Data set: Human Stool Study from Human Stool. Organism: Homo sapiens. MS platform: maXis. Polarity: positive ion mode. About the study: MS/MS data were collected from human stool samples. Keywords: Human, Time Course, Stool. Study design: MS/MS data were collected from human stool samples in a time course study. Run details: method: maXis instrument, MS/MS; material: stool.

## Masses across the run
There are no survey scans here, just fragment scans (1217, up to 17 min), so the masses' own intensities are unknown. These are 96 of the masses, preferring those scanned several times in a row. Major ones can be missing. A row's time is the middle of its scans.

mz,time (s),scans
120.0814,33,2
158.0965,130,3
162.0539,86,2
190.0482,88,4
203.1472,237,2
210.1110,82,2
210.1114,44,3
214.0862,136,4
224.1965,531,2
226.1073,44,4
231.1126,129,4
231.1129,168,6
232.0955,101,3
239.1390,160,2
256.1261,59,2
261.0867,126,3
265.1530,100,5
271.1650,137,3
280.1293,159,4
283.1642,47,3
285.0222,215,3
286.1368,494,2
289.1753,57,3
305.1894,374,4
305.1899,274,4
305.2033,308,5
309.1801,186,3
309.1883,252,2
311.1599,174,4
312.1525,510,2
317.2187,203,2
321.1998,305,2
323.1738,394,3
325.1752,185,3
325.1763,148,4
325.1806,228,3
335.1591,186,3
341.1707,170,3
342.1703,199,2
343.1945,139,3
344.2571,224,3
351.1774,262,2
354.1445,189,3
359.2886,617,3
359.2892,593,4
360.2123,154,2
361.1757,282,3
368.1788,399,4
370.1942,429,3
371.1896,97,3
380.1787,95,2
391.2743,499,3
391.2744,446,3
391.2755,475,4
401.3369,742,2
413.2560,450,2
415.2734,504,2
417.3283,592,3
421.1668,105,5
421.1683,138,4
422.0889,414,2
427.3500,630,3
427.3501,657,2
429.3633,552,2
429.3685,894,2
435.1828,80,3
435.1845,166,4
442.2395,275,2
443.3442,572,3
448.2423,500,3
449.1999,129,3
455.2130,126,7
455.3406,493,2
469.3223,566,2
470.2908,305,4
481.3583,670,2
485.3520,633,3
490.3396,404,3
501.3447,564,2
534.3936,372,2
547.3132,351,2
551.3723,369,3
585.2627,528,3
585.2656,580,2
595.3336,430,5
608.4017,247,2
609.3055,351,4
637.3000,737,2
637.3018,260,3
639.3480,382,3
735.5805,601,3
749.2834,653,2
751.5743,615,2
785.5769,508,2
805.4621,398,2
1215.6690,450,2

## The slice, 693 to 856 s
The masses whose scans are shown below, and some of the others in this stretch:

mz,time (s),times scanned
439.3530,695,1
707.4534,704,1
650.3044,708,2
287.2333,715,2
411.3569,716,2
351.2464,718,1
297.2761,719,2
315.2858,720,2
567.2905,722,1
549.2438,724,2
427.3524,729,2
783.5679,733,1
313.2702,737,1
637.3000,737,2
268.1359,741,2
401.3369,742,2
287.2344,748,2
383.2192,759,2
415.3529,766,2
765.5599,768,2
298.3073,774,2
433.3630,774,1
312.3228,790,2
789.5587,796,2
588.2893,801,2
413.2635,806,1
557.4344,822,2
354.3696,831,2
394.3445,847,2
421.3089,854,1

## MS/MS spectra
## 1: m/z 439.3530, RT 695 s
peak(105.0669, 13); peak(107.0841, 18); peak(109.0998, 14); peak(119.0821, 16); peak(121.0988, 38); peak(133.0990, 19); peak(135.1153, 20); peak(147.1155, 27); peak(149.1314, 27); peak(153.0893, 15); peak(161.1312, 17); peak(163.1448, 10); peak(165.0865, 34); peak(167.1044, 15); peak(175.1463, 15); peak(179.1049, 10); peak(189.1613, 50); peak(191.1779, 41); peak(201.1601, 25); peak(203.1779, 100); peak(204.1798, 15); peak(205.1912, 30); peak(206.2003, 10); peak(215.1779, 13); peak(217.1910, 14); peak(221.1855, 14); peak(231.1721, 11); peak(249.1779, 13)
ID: Likely formula C30H48O3 ([M+H-H2O]+, ion C30H47O2+). Likely class: Prenol lipids. A better scan would help confirm this.
Peaks:
  231.1721: C16H23O+
  215.1779: C16H23+
  203.1779: C15H23+
  191.1779: C14H23+
  179.1049: C11H15O2+
  175.1463: C13H19+
  161.1312: C12H17+
  153.0893: C9H13O2+
  149.1314: C11H17+
  147.1155: C11H15+
  135.1153: C10H15+
  109.0998: C8H13+
  107.0841: C8H11+
Chance of each structure:
  19% Oleanolic acid, CC1(C)CCC2(C(=O)O)CCC3(C)C(=CCC4C5(C)CCC(O)C(C)(C)C5CCC43C)C2C1 as [M+H-H2O]+
  10% Katonic acid, CC1(C(=O)O)CCC2(C)CCC3(C)C(=CCC4C5(C)CCC(O)C(C)(C)C5CCC43C)C2C1 as [M+H-H2O]+
  7% Betulinic Acid, C=C(C)C1CCC2(C(=O)O)CCC3(C)C(CCC4C5(C)CCC(O)C(C)(C)C5CCC43C)C12 as [M+H-H2O]+
  7% Ursolic acid, CC1CCC2(C(=O)O)CCC3(C)C(=CCC4C5(C)CCC(O)C(C)(C)C5CCC43C)C2C1C as [M+H-H2O]+
  7% CC1(C)CCC2(C(=O)O)CCC3(C)C(=CCC4C5(C)CC=CC(C)(C)C5CCC43C)C2C1 as [M+H]+
  50% none of these

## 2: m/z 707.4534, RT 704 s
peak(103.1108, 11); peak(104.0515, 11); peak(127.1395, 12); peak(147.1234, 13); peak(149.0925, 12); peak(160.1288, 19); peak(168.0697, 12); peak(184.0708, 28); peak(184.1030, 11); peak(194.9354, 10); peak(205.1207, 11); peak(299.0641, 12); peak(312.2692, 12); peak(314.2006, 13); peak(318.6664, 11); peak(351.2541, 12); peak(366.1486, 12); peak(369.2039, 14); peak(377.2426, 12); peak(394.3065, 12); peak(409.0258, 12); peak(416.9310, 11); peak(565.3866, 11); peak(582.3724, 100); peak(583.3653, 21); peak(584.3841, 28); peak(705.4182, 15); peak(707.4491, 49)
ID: Small ions: 147.1234 C5H15N4O+, 103.1108 C6H15O+.

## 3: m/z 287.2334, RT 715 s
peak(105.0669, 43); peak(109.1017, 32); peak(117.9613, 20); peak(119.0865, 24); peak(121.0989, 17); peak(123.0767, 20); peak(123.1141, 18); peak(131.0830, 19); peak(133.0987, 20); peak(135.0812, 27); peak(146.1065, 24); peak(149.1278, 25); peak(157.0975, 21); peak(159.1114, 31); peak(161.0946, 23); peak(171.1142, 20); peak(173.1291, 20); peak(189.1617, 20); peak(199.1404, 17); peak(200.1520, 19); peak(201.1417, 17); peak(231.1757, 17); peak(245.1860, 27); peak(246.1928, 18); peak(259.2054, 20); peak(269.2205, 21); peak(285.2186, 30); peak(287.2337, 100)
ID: Composition C20H31O+; not identified further. A better scan would help confirm this. Some main peaks are unassigned, so the spectrum may be mixed.

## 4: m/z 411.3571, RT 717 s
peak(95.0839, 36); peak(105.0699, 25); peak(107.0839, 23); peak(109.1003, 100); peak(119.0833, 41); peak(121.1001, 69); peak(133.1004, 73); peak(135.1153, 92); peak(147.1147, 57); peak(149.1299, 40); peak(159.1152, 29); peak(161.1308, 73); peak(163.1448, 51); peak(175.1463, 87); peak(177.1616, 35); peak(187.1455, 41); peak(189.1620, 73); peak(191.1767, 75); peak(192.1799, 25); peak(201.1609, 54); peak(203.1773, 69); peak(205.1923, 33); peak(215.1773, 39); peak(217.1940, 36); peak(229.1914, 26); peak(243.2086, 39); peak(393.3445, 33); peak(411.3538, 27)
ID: Likely formula C29H46O ([M+H]+, ion C29H47O+).
Peaks:
  243.2086: C18H27+
  217.1940: C16H25+
  215.1773: C16H23+
  203.1773: C15H23+
  189.1620: C14H21+
  175.1463: C13H19+
  161.1308: C12H17+
  159.1152: C12H15+
  135.1153: C10H15+
  133.1004: C10H13+
  121.1001: C9H13+
  109.1003: C8H13+
  107.0839: C8H11+
  105.0699: C8H9+
  95.0839: C7H11+
Chance of each structure for C29H46O [M+H]+:
  29% CC1(C)CCC2CCC3(C)C(=CCC4C5(C)CCC(=O)C(C)(C)C5CCC43C)C2C1
  3% CC1CCC2(C)CCC3(C)C(=CCC4C5(C)CCC(=O)C(C)C5CCC43C)C2C1C
  68% none of these

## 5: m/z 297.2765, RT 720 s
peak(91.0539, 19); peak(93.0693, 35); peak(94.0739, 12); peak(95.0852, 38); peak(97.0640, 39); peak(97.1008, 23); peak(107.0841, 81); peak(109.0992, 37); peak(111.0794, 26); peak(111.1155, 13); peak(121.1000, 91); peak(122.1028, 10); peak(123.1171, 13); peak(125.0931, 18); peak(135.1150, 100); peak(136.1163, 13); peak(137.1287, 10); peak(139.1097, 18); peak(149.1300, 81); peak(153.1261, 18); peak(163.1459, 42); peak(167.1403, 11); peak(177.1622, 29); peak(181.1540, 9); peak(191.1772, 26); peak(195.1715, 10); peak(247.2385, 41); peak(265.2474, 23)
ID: Tentatively the lipid FA 18:1 methyl ester (C19H36O2, [M+H]+).
Peaks:
  153.1261: C10H17O+
  135.1150: C10H15+
  123.1171: C9H15+
  121.1000: C9H13+
  111.1155: C8H15+
  111.0794: C7H11O+
  107.0841: C8H11+
  97.1008: C7H13+
  97.0640: C6H9O+
  95.0852: C7H11+
  93.0693: C7H9+
  91.0539: C7H7+

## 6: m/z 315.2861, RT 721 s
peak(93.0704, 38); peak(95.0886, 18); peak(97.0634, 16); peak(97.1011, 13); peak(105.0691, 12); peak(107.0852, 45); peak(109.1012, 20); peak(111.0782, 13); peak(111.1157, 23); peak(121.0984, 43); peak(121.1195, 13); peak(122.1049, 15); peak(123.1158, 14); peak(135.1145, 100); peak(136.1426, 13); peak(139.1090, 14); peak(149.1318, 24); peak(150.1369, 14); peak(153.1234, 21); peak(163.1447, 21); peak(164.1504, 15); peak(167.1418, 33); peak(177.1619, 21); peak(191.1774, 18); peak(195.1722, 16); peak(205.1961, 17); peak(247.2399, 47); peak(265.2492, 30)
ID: Small ions: 111.1157 C8H15+, 97.1011 C7H13+, 93.0704 C7H9+.

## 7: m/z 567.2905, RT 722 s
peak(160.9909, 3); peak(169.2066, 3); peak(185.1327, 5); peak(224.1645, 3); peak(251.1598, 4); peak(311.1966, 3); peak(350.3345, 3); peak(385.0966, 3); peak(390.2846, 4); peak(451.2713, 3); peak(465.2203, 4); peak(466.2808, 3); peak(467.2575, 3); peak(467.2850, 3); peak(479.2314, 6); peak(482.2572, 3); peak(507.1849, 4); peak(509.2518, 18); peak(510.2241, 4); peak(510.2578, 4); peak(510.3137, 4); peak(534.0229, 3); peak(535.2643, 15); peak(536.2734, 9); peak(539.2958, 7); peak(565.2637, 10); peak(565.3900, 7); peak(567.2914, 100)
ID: Precursor loses CO to 539.2958, CH4O to 535.2643.

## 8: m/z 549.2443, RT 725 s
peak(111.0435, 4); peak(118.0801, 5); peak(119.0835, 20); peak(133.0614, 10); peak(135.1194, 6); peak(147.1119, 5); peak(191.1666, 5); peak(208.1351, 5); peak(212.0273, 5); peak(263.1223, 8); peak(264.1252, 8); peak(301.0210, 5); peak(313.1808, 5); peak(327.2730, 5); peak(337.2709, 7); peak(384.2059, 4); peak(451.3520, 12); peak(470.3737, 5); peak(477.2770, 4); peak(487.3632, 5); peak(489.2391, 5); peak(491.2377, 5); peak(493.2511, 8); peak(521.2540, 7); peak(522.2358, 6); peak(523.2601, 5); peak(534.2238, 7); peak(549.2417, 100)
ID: Precursor loses HCN to 522.2358, CO to 521.2540.

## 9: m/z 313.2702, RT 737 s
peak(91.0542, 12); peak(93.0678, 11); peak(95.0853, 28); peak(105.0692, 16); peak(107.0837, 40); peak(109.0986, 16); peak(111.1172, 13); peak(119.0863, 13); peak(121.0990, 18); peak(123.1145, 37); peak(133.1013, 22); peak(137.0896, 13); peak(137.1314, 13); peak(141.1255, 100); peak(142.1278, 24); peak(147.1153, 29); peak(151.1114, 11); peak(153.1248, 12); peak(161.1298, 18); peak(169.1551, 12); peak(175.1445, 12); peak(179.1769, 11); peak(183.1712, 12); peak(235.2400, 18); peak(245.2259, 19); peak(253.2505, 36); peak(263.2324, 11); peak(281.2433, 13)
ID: Likely formula C19H36O3 ([M+H]+, ion C19H37O3+). Likely class: Fatty Acyls.
Peaks:
  253.2505: C17H33O+
  245.2259: C18H29+
  235.2400: C17H31+
  151.1114: C10H15O+
  147.1153: C11H15+
  141.1255: C9H17O+
  137.1314: C10H17+
  133.1013: C10H13+
  119.0863: C9H11+
  111.1172: C8H15+
  107.0837: C8H11+
  105.0692: C8H9+
  95.0853: C7H11+
  91.0542: C7H7+

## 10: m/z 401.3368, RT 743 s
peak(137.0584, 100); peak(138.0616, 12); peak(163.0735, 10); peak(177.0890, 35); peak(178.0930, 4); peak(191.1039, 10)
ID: Composition C27H45O2+; not identified further. Likely class: Prenol lipids.
Peaks:
  177.0890: C11H13O2+
  163.0735: C10H11O2+
  137.0584: C8H9O2+

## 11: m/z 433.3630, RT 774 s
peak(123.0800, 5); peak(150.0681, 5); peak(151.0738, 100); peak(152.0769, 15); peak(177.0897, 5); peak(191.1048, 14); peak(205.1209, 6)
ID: Likely formula C28H48O3 ([M+H]+, ion C28H49O3+). Likely class: Prenol lipids.
Peaks:
  205.1209: C13H17O2+
  191.1048: C12H15O2+
  177.0897: C11H13O2+
  151.0738: C9H11O2+
  123.0800: C8H11O+

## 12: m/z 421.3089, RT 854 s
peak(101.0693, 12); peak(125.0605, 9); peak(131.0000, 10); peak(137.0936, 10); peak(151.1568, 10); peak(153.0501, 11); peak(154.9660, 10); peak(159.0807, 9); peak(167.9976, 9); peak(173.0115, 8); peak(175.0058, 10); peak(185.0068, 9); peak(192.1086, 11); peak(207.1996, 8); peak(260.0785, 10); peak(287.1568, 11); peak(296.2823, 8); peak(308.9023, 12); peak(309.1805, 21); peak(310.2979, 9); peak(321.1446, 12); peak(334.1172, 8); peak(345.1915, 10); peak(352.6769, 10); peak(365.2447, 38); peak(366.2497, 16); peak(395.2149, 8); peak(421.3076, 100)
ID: Precursor loses C4H8 to 365.2447. Small ions: 101.0693 C4H9N2O+.

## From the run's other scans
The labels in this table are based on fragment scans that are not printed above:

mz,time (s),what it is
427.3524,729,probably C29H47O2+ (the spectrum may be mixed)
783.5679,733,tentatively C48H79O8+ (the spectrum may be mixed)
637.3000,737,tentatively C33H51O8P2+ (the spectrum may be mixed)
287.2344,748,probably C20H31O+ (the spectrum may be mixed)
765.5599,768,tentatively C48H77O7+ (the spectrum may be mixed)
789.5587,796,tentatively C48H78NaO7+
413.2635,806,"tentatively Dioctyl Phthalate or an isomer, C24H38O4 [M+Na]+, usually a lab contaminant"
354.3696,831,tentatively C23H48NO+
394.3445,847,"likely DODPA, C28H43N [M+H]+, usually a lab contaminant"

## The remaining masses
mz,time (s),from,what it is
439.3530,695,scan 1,probably C30H48O3 [M+H-H2O]+
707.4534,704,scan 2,unassigned
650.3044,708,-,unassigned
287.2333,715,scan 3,probably C20H31O+ (the spectrum may be mixed)
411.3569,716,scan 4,probably C29H46O [M+H]+
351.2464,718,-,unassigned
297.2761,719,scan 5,"tentatively FA 18:1 methyl ester, C19H36O2 [M+H]+"
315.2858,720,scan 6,unassigned
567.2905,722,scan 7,unassigned
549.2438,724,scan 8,unassigned
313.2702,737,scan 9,probably C19H36O3 [M+H]+
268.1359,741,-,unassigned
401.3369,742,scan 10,C27H45O2+
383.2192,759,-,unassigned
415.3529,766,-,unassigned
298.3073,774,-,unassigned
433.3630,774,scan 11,probably C28H48O3 [M+H]+
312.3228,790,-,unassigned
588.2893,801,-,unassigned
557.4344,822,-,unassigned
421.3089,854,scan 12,unassigned